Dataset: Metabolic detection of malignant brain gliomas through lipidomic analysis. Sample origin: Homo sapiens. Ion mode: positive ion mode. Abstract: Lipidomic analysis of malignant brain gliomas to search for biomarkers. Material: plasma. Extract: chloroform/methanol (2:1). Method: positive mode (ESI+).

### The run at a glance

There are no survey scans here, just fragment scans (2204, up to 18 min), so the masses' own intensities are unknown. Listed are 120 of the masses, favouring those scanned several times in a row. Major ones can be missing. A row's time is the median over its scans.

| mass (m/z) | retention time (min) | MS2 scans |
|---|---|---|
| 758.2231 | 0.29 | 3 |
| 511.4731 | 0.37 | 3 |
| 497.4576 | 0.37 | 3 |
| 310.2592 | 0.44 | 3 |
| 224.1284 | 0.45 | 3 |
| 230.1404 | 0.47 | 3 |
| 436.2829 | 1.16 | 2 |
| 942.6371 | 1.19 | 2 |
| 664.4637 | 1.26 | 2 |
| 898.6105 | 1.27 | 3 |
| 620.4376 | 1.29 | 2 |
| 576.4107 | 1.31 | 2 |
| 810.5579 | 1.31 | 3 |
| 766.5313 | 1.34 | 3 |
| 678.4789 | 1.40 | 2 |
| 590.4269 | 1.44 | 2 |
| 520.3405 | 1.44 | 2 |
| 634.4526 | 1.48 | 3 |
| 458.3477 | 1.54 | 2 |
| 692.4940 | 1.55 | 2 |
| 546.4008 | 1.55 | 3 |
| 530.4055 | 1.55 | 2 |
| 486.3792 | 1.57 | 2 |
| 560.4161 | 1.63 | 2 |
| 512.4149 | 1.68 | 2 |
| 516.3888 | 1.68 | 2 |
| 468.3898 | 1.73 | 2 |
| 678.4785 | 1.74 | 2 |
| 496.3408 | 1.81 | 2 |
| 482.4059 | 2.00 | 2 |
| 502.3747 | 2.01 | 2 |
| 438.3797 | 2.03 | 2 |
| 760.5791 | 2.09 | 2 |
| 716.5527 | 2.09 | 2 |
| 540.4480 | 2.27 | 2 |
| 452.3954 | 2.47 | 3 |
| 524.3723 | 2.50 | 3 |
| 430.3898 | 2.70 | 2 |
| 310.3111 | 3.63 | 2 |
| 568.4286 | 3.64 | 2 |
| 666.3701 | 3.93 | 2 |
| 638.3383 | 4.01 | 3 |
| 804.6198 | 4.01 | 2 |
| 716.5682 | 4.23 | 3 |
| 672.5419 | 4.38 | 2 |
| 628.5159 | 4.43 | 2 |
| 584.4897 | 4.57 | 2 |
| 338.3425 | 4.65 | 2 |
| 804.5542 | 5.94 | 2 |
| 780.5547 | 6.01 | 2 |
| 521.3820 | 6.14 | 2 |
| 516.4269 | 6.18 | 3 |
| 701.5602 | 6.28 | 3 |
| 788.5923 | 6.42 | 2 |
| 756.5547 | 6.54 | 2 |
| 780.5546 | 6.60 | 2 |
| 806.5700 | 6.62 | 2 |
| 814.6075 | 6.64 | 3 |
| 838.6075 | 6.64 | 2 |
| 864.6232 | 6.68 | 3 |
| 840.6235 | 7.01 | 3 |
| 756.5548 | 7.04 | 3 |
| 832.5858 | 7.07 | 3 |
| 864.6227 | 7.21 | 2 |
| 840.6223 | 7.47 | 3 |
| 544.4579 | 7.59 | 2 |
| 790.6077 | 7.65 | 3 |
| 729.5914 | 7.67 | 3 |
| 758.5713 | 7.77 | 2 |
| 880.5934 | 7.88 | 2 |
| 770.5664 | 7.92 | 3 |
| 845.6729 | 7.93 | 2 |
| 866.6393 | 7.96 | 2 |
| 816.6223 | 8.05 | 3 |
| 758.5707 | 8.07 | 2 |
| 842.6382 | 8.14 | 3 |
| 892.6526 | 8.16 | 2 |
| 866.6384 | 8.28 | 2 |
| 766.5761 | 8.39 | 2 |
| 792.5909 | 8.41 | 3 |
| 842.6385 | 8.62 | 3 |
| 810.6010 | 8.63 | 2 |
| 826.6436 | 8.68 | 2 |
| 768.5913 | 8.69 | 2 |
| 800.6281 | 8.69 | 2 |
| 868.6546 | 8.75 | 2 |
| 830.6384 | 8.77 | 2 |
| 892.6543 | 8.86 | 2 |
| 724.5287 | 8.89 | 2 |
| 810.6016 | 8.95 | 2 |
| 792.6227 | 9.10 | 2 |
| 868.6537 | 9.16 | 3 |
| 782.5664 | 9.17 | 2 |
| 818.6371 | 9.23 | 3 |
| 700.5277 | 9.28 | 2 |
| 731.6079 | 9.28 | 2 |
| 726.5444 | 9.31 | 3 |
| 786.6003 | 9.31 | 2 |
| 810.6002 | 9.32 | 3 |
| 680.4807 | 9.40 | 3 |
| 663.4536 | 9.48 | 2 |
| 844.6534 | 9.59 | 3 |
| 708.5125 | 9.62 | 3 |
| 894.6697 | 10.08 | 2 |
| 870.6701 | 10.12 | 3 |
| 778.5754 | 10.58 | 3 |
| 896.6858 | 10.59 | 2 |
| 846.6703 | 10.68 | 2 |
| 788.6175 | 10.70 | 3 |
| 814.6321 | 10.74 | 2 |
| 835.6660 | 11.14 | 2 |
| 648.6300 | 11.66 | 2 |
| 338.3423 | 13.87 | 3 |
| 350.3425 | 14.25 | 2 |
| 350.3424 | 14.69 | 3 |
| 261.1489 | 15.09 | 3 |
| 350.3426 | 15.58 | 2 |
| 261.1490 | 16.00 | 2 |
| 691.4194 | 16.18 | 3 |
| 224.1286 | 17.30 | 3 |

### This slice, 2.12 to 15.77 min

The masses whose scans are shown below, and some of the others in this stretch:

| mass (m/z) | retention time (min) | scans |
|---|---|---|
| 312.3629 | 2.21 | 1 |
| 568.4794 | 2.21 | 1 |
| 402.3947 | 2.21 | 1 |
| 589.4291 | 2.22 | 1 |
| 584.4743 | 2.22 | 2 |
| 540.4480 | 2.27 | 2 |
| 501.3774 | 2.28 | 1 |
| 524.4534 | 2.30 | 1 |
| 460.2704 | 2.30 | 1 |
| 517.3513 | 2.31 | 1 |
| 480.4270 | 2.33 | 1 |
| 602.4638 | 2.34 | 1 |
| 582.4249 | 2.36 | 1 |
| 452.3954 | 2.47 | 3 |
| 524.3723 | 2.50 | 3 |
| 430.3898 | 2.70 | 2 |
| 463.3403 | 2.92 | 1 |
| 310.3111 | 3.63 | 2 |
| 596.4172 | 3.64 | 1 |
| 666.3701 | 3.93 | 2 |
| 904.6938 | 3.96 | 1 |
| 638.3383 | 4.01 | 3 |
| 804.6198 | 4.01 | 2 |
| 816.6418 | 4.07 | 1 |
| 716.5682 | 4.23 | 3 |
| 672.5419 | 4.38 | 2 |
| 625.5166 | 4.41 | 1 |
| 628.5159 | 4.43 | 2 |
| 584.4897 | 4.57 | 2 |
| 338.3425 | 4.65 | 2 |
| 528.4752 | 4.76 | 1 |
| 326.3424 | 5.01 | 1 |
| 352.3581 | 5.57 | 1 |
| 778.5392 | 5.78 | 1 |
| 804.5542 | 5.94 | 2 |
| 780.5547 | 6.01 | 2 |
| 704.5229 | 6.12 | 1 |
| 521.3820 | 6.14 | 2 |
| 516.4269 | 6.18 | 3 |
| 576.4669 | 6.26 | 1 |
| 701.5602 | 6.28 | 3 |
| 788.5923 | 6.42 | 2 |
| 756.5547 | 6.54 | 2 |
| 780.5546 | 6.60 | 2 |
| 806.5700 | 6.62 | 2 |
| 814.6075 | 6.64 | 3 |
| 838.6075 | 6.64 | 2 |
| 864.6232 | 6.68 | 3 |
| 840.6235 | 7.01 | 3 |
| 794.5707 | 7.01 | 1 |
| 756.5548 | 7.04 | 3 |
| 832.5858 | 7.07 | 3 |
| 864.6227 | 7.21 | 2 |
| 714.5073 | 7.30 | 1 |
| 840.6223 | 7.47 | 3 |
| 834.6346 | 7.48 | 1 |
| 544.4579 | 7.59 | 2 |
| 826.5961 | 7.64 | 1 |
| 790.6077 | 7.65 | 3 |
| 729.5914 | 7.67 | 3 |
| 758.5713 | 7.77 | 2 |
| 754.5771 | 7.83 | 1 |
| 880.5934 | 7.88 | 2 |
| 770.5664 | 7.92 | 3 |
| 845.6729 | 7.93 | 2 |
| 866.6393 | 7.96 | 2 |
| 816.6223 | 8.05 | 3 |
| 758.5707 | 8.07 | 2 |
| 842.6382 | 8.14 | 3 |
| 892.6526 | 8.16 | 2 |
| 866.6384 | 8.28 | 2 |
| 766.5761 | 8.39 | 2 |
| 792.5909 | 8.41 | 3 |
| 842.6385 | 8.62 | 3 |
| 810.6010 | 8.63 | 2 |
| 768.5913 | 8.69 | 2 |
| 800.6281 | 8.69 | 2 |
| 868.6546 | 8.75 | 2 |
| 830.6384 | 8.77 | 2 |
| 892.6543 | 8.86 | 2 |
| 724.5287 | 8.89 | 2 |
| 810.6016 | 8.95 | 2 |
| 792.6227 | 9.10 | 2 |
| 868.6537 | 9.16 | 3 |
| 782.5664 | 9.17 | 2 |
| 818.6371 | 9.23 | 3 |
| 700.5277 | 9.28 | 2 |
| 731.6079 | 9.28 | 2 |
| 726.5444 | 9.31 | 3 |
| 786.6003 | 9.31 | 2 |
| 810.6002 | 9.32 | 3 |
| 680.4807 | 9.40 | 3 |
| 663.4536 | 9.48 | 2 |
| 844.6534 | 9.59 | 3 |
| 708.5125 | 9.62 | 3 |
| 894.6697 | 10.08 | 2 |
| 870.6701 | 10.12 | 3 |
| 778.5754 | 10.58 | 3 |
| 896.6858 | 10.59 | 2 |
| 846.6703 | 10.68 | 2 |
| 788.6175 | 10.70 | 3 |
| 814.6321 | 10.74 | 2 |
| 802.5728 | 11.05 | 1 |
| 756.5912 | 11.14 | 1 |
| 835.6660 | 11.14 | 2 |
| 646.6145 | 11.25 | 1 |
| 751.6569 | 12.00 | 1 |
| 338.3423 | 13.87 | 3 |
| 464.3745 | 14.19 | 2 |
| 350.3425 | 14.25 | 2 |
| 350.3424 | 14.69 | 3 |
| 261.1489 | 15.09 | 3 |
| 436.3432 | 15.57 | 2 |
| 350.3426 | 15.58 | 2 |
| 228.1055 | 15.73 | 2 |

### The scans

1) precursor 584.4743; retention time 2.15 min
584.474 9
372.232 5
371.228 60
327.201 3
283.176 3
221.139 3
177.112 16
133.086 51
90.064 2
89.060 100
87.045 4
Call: Tentatively CCCCCCCCCCCCCCOCCOCCOCCOCCOCCOCCOCCOCCO or a related isomer (C30H62O9, [M+NH4]+). Confidence 0.60.
Annotated peaks:
- m/z 87.045 C4H7O2+
- m/z 89.060 C4H9O2+
- m/z 133.086 C6H13O3+
- m/z 177.112 C8H17O4+
- m/z 371.228 C16H35O9+
- m/z 584.474 C30H66NO9+ (precursor)

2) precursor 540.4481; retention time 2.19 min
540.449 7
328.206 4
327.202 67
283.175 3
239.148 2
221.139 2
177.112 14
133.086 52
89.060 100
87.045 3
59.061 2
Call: Tentatively CCCCCCCCCCCCCCOCCOCCOCCOCCOCCOCCOCCO or a related isomer (C28H58O8, [M+NH4]+). Confidence 0.61. Class: Organooxygen compounds.

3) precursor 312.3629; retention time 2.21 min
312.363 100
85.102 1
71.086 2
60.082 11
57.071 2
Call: Likely trimethyl(octadecyl)azanium, CCCCCCCCCCCCCCCCCC[N+](C)(C)C or a close isomer (C21H46N, [M]+). Confidence 0.77. Class: Organonitrogen compounds.
Annotated peaks:
- m/z 57.071 C4H9+
- m/z 60.082 C3H10N+
- m/z 71.086 C5H11+
- m/z 85.102 C6H13+
- m/z 312.363 C21H46N+ (precursor)

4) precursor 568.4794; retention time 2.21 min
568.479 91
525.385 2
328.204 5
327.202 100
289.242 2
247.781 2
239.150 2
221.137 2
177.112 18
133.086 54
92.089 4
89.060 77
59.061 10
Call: C30H66NO8+; most likely C30H62O8 as [M+NH4]+. No structure assigned. Confidence 0.87.
Annotated peaks:
- m/z 327.202 C14H31O8+
- m/z 568.479 C30H66NO8+ (precursor)
Possible structures for C30H62O8 [M+NH4]+ (probability):
- CCCCCCCCCCCCCCCCOCCOCCOCCOCCOCCOCCOCCO 43%
- CCCCCCCCC(CCCCCC)COCCOCCOCCOCCOCCOCCOCCO 4%
- none of these 53%

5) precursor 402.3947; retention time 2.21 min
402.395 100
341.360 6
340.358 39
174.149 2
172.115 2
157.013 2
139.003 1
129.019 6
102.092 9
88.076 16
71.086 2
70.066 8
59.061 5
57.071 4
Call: Ion formula C24H52NO3+; adduct and structure open.

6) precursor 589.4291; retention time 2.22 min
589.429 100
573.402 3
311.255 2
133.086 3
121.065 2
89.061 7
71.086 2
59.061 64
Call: Elutes with scan 1, and the two masses fit one molecule, C30H62O9, as [M+NH4]+ there and [M+Na]+ here. The ion is then C30H62NaO9+.

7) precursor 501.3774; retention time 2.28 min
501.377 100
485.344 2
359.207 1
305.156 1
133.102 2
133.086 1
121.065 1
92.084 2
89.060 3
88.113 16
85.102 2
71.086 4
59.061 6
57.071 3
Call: Best ion formula, uncertain: C26H54NaO7+. Another ion of the same compound would help confirm this.

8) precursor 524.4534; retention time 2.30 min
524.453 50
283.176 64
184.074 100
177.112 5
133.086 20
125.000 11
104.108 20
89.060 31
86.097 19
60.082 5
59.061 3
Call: Low-mass fragments fit 133.086 C6H13O3+, 104.108 C5H14NO+, 89.060 C4H9O2+, 86.097 C5H12N+.

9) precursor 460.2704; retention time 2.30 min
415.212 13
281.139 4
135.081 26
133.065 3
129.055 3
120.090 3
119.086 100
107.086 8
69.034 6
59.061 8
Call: Low-mass fragments fit 135.081 C9H11O+, 119.086 C9H11+, 107.086 C8H11+, 69.034 C4H5O+, 59.061 C2H7N2+.

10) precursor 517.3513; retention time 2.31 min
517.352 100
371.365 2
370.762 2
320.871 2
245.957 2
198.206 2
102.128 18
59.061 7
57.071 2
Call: Best ion formula, uncertain: C26H54KO7+. Another ion of the same compound would help confirm this.

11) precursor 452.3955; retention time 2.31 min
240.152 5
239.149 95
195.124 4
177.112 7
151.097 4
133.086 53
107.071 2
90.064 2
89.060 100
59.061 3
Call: Likely CCCCCCCCCCCCCCOCCOCCOCCOCCOCCO or a close isomer (C24H50O6, [M+NH4]+). Confidence 0.75.
Annotated peaks:
- m/z 151.097 C6H15O4+

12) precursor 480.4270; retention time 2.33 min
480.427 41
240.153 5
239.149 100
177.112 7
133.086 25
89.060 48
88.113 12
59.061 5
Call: Best ion formula, uncertain: C26H58NO6+.

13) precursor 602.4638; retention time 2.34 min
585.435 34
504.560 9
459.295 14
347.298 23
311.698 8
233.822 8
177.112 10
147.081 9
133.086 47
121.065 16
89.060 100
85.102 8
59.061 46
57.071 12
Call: Low-mass fragments fit 133.086 C6H13O3+, 121.065 C8H9O+, 89.060 C4H9O2+, 85.102 C6H13+, 59.061 C2H7N2+, 57.071 C4H9+.

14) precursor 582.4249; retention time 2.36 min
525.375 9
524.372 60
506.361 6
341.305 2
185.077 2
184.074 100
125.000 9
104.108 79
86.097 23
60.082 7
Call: Low-mass fragments fit 104.108 C5H14NO+, 86.097 C5H12N+, 60.082 C3H10N+.

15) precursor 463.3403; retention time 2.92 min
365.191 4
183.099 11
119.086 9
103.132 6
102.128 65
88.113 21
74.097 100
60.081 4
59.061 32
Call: Low-mass fragments fit 119.086 C9H11+, 102.128 C6H16N+, 88.113 C5H14N+, 74.097 C4H12N+, 59.061 C2H7N2+. Ranked ion formulas (unconfirmed): C24H43N6O3+, score 0.13.

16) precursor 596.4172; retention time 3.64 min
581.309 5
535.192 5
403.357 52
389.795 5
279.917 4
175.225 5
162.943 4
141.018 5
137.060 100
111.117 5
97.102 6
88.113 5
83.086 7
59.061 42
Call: Low-mass fragments fit 97.102 C7H13+, 83.086 C6H11+, 59.061 C2H7N2+.

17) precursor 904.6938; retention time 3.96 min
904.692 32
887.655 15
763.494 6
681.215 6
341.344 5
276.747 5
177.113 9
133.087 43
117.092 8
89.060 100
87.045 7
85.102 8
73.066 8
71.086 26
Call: C46H98NO15+; most likely C46H94O15 as [M+NH4]+. No structure assigned. Confidence 0.92. Class: Organooxygen compounds.
Annotated peaks:
- m/z 71.086 C5H11+
- m/z 73.066 C4H9O+
- m/z 85.102 C6H13+
- m/z 87.045 C4H7O2+
- m/z 89.060 C4H9O2+
- m/z 117.092 C6H13O2+
- m/z 133.087 C6H13O3+
- m/z 177.113 C8H17O4+
- m/z 341.344 C22H45O2+
- m/z 904.692 C46H98NO15+ (precursor)
Possible structures for C46H94O15 [M+NH4]+ (probability):
- CCCCCCCCCCCCCCCCCCOCCOCCOCCOCCOCCOCCOCCOCCOCCOCCOCCOCCOCCOCCO 49%
- none of these 51%

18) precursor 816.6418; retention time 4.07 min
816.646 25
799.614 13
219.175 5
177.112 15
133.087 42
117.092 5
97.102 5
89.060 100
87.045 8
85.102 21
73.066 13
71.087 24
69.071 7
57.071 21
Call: C42H90NO13+; most likely C42H86O13 as [M+NH4]+. No structure assigned. Confidence 0.97. Class: Organooxygen compounds.
Annotated peaks:
- m/z 57.071 C4H9+
- m/z 69.071 C5H9+
- m/z 71.087 C5H11+
- m/z 73.066 C4H9O+
- m/z 85.102 C6H13+
- m/z 87.045 C4H7O2+
- m/z 89.060 C4H9O2+
- m/z 97.102 C7H13+
- m/z 117.092 C6H13O2+
- m/z 133.087 C6H13O3+
- m/z 219.175 C15H23O+
- m/z 816.646 C42H90NO13+ (precursor)
Possible structures for C42H86O13 [M+NH4]+ (probability):
- CCCCCCCCCCCCCCCCCCOCCOCCOCCOCCOCCOCCOCCOCCOCCOCCOCCOCCO 49%
- none of these 51%

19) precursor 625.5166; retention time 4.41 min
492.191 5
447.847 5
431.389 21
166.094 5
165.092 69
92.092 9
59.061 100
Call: Best ion formula, uncertain: C36H69N2O6+. Another ion of the same compound would help confirm this. Confidence 0.86.
Annotated peaks:
- m/z 59.061 C2H7N2+
- m/z 165.092 C10H13O2+

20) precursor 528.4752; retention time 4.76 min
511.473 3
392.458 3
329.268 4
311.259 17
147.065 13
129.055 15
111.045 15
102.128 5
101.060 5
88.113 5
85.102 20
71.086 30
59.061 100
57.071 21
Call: Low-mass fragments fit 129.055 C6H9O3+, 111.045 C6H7O2+, 101.060 C5H9O2+, 85.102 C6H13+, 71.086 C5H11+, 59.061 C2H7N2+, 57.071 C4H9+.

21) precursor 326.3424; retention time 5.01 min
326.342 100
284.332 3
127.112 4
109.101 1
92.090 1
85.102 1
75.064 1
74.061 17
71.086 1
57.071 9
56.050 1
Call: C21H44NO+; most likely C21H43NO as [M+H]+. No structure assigned. Confidence 0.92.
Annotated peaks:
- m/z 57.071 C4H9+
- m/z 71.086 C5H11+
- m/z 74.061 C3H8NO+
- m/z 127.112 C8H15O+
- m/z 284.332 C19H42N+
- m/z 326.342 C21H44NO+ (precursor)
Possible structures for C21H43NO [M+H]+ (probability):
- N-methyl-N-octadecylacetamide, CCCCCCCCCCCCCCCCCCN(C)C(C)=O 48%
- none of these 52%

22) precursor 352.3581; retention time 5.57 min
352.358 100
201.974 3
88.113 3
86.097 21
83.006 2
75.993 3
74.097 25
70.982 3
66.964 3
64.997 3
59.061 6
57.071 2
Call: Ion formula C23H46NO+; adduct and structure open. Confidence 0.93.
Annotated peaks:
- m/z 57.071 C4H9+
- m/z 74.097 C4H12N+
- m/z 86.097 C5H12N+
- m/z 88.113 C5H14N+
- m/z 352.358 C23H46NO+ (precursor)

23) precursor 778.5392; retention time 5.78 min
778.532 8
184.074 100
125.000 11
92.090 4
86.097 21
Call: C44H77NO8P+; most likely C44H76NO8P as [M+H]+. No structure assigned. Confidence 0.97. Class: Glycerophospholipids.
Annotated peaks:
- m/z 86.097 C5H12N+
- m/z 125.000 C2H6O4P+
- m/z 184.074 C5H15NO4P+

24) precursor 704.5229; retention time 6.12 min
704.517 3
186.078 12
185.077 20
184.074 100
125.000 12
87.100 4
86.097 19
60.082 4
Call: [M+H]+ of PC 30:1, C38H74NO8P (rule-based lipid annotation).
Annotated peaks:
- m/z 60.082 C3H10N+
- m/z 86.097 C5H12N+
- m/z 125.000 C2H6O4P+
- m/z 184.074 C5H15NO4P+

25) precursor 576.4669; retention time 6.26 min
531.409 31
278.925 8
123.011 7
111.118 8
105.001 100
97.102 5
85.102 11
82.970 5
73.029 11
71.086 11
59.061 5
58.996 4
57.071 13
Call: Best ion formula, uncertain: C32H66NO5S+. Confidence 0.86. Class: Carboxylic acids and derivatives.
Annotated peaks:
- m/z 57.071 C4H9+
- m/z 58.996 C2H3S+
- m/z 71.086 C5H11+
- m/z 73.029 C3H5O2+
- m/z 85.102 C6H13+
- m/z 97.102 C7H13+
- m/z 105.001 C3H5O2S+
- m/z 111.118 C8H15+
- m/z 123.011 C3H7O3S+
- m/z 531.409 C30H59O5S+

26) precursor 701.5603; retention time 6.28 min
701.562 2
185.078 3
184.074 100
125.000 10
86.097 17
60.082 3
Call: Lipid: SM 34:2;O2 (C39H77N2O6P, [M+H]+). Sum composition; the individual chains are not resolved.
Annotated peaks:
- m/z 86.097 C5H12N+
- m/z 125.000 C2H6O4P+
- m/z 184.074 C5H15NO4P+
- m/z 701.562 C39H78N2O6P+ (precursor)

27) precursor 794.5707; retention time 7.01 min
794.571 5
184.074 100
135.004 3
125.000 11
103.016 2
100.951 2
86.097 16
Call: Ion formula C45H81NO8P+; adduct and structure open. Confidence 1.00. Class: Glycerophospholipids.
Annotated peaks:
- m/z 86.097 C5H12N+
- m/z 125.000 C2H6O4P+
- m/z 184.074 C5H15NO4P+
- m/z 794.571 C45H81NO8P+ (precursor)

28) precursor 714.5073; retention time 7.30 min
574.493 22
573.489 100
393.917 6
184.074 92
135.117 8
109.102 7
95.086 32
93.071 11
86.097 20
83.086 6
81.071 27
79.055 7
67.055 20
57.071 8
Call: Ion formula C39H73NO8P+; adduct and structure open. Confidence 0.99. Class: Glycerophospholipids.
Annotated peaks:
- m/z 57.071 C4H9+
- m/z 67.055 C5H7+
- m/z 79.055 C6H7+
- m/z 81.071 C6H9+
- m/z 83.086 C6H11+
- m/z 86.097 C5H12N+
- m/z 93.071 C7H9+
- m/z 95.086 C7H11+
- m/z 109.102 C8H13+
- m/z 135.117 C10H15+
- m/z 184.074 C5H15NO4P+
- m/z 573.489 C37H65O4+

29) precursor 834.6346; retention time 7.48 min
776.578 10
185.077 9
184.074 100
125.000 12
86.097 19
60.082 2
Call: Ion formula C49H89NO7P+; adduct and structure open. Confidence 0.95.
Annotated peaks:
- m/z 86.097 C5H12N+
- m/z 125.000 C2H6O4P+
- m/z 184.074 C5H15NO4P+
- m/z 776.578 C46H81O7P+•

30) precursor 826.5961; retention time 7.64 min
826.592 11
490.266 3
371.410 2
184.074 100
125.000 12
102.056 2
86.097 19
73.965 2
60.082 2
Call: C46H85NO9P+; most likely C46H84NO9P as [M+H]+. No structure assigned. Confidence 0.86. Class: Glycerophospholipids.
Annotated peaks:
- m/z 86.097 C5H12N+
- m/z 125.000 C2H6O4P+
- m/z 184.074 C5H15NO4P+
- m/z 826.592 C46H85NO9P+ (precursor)

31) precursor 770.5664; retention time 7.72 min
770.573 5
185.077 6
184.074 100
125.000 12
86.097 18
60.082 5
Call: C43H81NO8P+; most likely C43H80NO8P as [M+H]+. No structure assigned. Confidence 0.98. Class: Glycerophospholipids.
Annotated peaks:
- m/z 60.082 C3H10N+
- m/z 86.097 C5H12N+
- m/z 125.000 C2H6O4P+
- m/z 184.074 C5H15NO4P+
- m/z 770.573 C43H81NO8P+ (precursor)

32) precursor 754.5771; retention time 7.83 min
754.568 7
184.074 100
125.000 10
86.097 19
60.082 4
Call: Best ion formula, uncertain: C43H81NO7P+. Confidence 0.66.
Annotated peaks:
- m/z 60.082 C3H10N+
- m/z 86.097 C5H12N+
- m/z 125.000 C2H6O4P+
- m/z 184.074 C5H15NO4P+

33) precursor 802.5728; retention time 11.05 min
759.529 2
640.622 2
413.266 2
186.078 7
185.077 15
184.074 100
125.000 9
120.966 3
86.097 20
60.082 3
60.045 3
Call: Ion formula C45H82NNaO7P+; adduct and structure open. Confidence 0.98. Class: Glycerophospholipids. Another ion of the same compound would help confirm this.
Annotated peaks:
- m/z 86.097 C5H12N+

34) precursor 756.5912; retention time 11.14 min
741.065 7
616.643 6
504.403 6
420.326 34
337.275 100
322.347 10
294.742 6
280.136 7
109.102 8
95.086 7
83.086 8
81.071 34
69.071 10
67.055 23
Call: Ion formula C43H83NO7P+; adduct and structure open. Confidence 1.00. Class: Glycerophospholipids.
Annotated peaks:
- m/z 67.055 C5H7+
- m/z 69.071 C5H9+
- m/z 81.071 C6H9+
- m/z 83.086 C6H11+
- m/z 95.086 C7H11+
- m/z 109.102 C8H13+
- m/z 280.136 C18H18NO2+
- m/z 337.275 C21H37O3+
- m/z 420.326 C22H47NO4P+
- m/z 616.643 C42H82NO+

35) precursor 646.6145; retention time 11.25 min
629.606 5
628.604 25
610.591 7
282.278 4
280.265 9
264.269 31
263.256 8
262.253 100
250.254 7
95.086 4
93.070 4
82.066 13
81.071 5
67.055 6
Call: C42H80NO3+; most likely C42H79NO3 as [M+H]+. No structure assigned. Confidence 0.95. Class: Sphingolipids.
Annotated peaks:
- m/z 67.055 C5H7+
- m/z 81.071 C6H9+
- m/z 82.066 C5H8N+
- m/z 250.254 C17H32N+
- m/z 262.253 C18H32N+
- m/z 280.265 C18H34NO+
- m/z 628.604 C42H78NO2+

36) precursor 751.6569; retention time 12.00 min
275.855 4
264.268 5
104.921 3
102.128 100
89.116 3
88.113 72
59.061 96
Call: Ranked ion formulas (unconfirmed): C45H87N2O6+, score 0.56. Under C45H87N2O6+: assigned product ions: 102.128 C6H16N+, 88.113 C5H14N+, 59.061 C2H7N2+.

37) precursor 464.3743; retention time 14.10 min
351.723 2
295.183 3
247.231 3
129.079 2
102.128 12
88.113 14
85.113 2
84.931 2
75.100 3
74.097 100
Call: Ion formula C28H50NO4+; adduct and structure open. Confidence 0.98.
Annotated peaks:
- m/z 74.097 C4H12N+
- m/z 88.113 C5H14N+
- m/z 102.128 C6H16N+

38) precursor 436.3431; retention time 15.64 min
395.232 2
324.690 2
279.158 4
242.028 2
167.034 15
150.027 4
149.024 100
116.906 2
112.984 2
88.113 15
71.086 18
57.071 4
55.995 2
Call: C26H46NO4+; most likely C26H42O4 as [M+NH4]+. No structure assigned. Confidence 0.91.
Annotated peaks:
- m/z 57.071 C4H9+
- m/z 71.086 C5H11+
- m/z 149.024 C8H5O3+
- m/z 167.034 C8H7O4+
Possible structures for C26H42O4 [M+NH4]+ (probability):
- Dinonyl phthalate, CCCCCCCCCOC(=O)c1ccccc1C(=O)OCCCCCCCCC 11%
- Octyl decyl phthalate, CCCCCCCCCCOC(=O)c1ccccc1C(=O)OCCCCCCCC 5%
- 1-O-heptyl 2-O-undecyl benzene-1,2-dicarboxylate, CCCCCCCCCCCOC(=O)c1ccccc1C(=O)OCCCCCCC 4%
- bis(2-ethylheptyl) benzene-1,2-dicarboxylate, CCCCCC(CC)COC(=O)c1ccccc1C(=O)OCC(CC)CCCCC 3%
- none of these 77%

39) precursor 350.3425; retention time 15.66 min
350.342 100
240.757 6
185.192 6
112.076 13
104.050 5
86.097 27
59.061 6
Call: C23H44NO+; most likely C23H43NO as [M+H]+. No structure assigned. Confidence 0.79.
Annotated peaks:
- m/z 86.097 C5H12N+
- m/z 112.076 C6H10NO+
- m/z 185.192 C12H25O+
- m/z 350.342 C23H44NO+ (precursor)

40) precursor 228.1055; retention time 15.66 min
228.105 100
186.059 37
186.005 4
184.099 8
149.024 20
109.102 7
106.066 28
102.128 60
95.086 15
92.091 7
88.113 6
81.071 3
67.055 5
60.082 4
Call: Precursor loses C3H6 to 186.059. Ranked ion formulas (unconfirmed): C11H18NO2S+, score 0.88. The first would be C11H17NO2S as [M+H]+. Under C11H18NO2S+: fragments: 186.059 C8H12NO2S+, 109.102 C8H13+, 106.066 C7H8N+, 95.086 C7H11+, 88.113 C5H14N+, 81.071 C6H9+, 67.055 C5H7+, 60.082 C3H10N+.

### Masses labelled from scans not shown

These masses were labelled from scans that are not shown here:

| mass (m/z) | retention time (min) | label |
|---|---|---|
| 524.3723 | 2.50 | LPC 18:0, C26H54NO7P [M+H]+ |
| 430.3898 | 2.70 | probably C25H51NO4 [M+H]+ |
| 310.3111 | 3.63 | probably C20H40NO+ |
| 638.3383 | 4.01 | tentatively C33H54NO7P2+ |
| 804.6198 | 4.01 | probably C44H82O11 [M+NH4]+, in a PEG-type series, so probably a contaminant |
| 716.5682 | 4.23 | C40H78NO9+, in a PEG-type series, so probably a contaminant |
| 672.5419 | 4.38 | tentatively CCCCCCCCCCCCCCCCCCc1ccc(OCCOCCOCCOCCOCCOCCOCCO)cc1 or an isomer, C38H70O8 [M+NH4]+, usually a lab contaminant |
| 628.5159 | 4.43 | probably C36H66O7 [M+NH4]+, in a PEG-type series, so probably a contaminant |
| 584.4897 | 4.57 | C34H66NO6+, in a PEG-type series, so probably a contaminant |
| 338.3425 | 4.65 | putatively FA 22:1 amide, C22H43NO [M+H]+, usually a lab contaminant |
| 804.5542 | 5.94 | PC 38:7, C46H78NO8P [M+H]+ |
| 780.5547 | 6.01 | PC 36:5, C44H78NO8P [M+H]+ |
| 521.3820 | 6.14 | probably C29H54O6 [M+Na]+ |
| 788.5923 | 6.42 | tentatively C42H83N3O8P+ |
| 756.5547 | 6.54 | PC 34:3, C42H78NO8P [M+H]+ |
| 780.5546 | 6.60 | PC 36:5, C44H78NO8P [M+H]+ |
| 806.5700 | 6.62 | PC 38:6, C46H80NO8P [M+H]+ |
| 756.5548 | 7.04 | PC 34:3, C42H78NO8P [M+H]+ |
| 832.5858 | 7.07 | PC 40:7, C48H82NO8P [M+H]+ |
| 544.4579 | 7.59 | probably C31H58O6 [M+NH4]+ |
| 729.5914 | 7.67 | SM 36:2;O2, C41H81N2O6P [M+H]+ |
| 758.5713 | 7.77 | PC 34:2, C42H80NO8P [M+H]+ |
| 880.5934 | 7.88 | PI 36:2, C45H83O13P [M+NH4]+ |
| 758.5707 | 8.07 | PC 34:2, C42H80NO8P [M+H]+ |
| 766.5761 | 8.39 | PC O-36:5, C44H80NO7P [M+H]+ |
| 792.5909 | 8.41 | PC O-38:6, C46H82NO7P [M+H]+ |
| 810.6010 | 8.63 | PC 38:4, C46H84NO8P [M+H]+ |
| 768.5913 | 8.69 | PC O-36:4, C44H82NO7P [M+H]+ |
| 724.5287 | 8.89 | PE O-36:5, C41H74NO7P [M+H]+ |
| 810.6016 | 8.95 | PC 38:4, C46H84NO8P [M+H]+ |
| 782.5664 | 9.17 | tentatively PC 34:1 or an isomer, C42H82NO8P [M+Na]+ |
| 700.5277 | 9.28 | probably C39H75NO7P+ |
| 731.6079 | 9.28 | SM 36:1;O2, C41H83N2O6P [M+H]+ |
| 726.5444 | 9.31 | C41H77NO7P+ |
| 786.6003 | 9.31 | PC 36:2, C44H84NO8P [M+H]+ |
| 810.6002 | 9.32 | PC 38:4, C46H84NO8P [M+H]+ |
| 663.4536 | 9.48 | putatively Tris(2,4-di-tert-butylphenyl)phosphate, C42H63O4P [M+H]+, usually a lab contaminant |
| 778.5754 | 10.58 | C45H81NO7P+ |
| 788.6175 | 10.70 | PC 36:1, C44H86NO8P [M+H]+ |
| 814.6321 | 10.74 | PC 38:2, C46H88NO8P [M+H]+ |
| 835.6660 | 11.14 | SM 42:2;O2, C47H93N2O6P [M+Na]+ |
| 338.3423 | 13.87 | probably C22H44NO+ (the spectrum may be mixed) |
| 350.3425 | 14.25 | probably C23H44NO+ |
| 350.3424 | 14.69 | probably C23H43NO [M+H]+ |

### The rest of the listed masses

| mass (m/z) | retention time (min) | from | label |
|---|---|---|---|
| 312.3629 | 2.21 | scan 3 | likely trimethyl(octadecyl)azanium or an isomer, C21H46N [M]+, usually a lab contaminant |
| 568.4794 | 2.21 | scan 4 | probably C30H62O8 [M+NH4]+, in a PEG-type series, so probably a contaminant |
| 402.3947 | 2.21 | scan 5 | probably C24H52NO3+ |
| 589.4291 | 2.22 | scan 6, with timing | probably [M+Na]+ of the molecule that gives 584.4743 (tentatively CCCCCCCCCCCCCCOCCOCCOCCOCCOCCOCCOCCOCCO or an isomer), usually a lab contaminant |
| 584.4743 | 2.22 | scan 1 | tentatively CCCCCCCCCCCCCCOCCOCCOCCOCCOCCOCCOCCOCCO or an isomer, C30H62O9 [M+NH4]+, usually a lab contaminant |
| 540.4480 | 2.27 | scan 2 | tentatively CCCCCCCCCCCCCCOCCOCCOCCOCCOCCOCCOCCO or an isomer, C28H58O8 [M+NH4]+, usually a lab contaminant |
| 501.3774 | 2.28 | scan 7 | tentatively C26H54NaO7+ |
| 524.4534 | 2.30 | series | likely an ethoxylated polymer, in a series 44.026 Da apart in neutral mass |
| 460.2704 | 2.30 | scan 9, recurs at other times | unlabelled (perhaps background, or a peak's tail) |
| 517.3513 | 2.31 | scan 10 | tentatively C26H54KO7+ |
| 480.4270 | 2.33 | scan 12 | tentatively C26H58NO6+, in a PEG-type series, so probably a contaminant |
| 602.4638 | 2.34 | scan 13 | unlabelled |
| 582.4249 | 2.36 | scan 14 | unlabelled |
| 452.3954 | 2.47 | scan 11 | likely CCCCCCCCCCCCCCOCCOCCOCCOCCOCCO or an isomer, C24H50O6 [M+NH4]+, usually a lab contaminant |
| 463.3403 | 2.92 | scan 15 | unlabelled |
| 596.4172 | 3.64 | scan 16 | unlabelled |
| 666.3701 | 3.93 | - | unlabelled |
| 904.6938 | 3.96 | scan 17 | probably C46H94O15 [M+NH4]+ |
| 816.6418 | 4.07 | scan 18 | probably C42H86O13 [M+NH4]+ |
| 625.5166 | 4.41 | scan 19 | tentatively C36H69N2O6+ |
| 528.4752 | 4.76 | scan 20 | unlabelled |
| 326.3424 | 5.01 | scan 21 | probably C21H43NO [M+H]+ |
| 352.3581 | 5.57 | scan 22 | C23H46NO+ |
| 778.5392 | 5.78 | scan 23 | probably C44H76NO8P [M+H]+ |
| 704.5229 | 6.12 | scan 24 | PC 30:1, C38H74NO8P [M+H]+ |
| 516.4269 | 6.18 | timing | probably [M+NH4]+ of the molecule that gives 521.3820 (C29H54O6) |
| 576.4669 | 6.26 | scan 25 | tentatively C32H66NO5S+ |
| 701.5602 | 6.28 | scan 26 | SM 34:2;O2, C39H77N2O6P [M+H]+ |
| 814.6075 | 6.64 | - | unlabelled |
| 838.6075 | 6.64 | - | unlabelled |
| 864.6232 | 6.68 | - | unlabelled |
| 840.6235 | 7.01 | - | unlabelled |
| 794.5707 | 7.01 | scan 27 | C45H81NO8P+ |
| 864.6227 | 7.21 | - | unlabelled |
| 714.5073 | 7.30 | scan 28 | C39H73NO8P+ |
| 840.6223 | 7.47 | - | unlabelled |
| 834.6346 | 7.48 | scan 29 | C49H89NO7P+ |
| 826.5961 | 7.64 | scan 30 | probably C46H84NO9P [M+H]+ |
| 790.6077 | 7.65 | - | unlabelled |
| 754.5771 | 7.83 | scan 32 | tentatively C43H81NO7P+ |
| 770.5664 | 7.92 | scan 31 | probably C43H80NO8P [M+H]+ |
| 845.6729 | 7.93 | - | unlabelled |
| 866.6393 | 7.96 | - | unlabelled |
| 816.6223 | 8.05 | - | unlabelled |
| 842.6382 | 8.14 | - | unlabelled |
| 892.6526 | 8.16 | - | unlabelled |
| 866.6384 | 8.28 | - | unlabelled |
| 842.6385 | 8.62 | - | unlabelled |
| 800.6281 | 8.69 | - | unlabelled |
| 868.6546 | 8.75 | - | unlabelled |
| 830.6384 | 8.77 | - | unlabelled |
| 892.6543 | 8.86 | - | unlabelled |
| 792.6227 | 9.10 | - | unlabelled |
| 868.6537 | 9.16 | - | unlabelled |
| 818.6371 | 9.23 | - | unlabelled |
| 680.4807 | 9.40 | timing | probably [M+NH4]+ of the molecule that gives 663.4536 (putatively Tris(2,4-di-tert-butylphenyl)phosphate), usually a lab contaminant |
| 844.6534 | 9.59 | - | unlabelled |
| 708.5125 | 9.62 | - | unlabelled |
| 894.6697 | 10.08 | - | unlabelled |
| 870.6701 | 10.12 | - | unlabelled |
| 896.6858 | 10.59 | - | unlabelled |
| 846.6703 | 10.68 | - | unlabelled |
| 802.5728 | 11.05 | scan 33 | probably C45H82NNaO7P+ |
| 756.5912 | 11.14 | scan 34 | C43H83NO7P+ |
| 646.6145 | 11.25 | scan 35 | probably C42H79NO3 [M+H]+ |
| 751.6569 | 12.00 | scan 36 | unlabelled |
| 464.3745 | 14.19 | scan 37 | C28H50NO4+ |
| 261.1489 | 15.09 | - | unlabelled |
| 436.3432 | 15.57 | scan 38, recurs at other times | probably C26H42O4 [M+NH4]+ (perhaps background, or a peak's tail) |
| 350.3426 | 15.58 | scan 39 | probably C23H43NO [M+H]+ |
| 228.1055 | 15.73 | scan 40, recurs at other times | unlabelled (perhaps background, or a peak's tail) |

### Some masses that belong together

- At 2.22 min, 2 masses probably come from one molecule, tentatively CCCCCCCCCCCCCCOCCOCCOCCOCCOCCOCCOCCOCCO or an isomer (C30H62O9), usually a lab contaminant: 584.4743 [M+NH4]+ and 589.4291 [M+Na]+.
- At 6.14 min, 2 masses probably come from one molecule, C29H54O6: 521.3820 [M+Na]+ and 516.4269 [M+NH4]+.
- At 9.48 min, 2 masses probably come from one molecule, putatively Tris(2,4-di-tert-butylphenyl)phosphate (C42H63O4P), usually a lab contaminant: 663.4536 [M+H]+ and 680.4807 [M+NH4]+.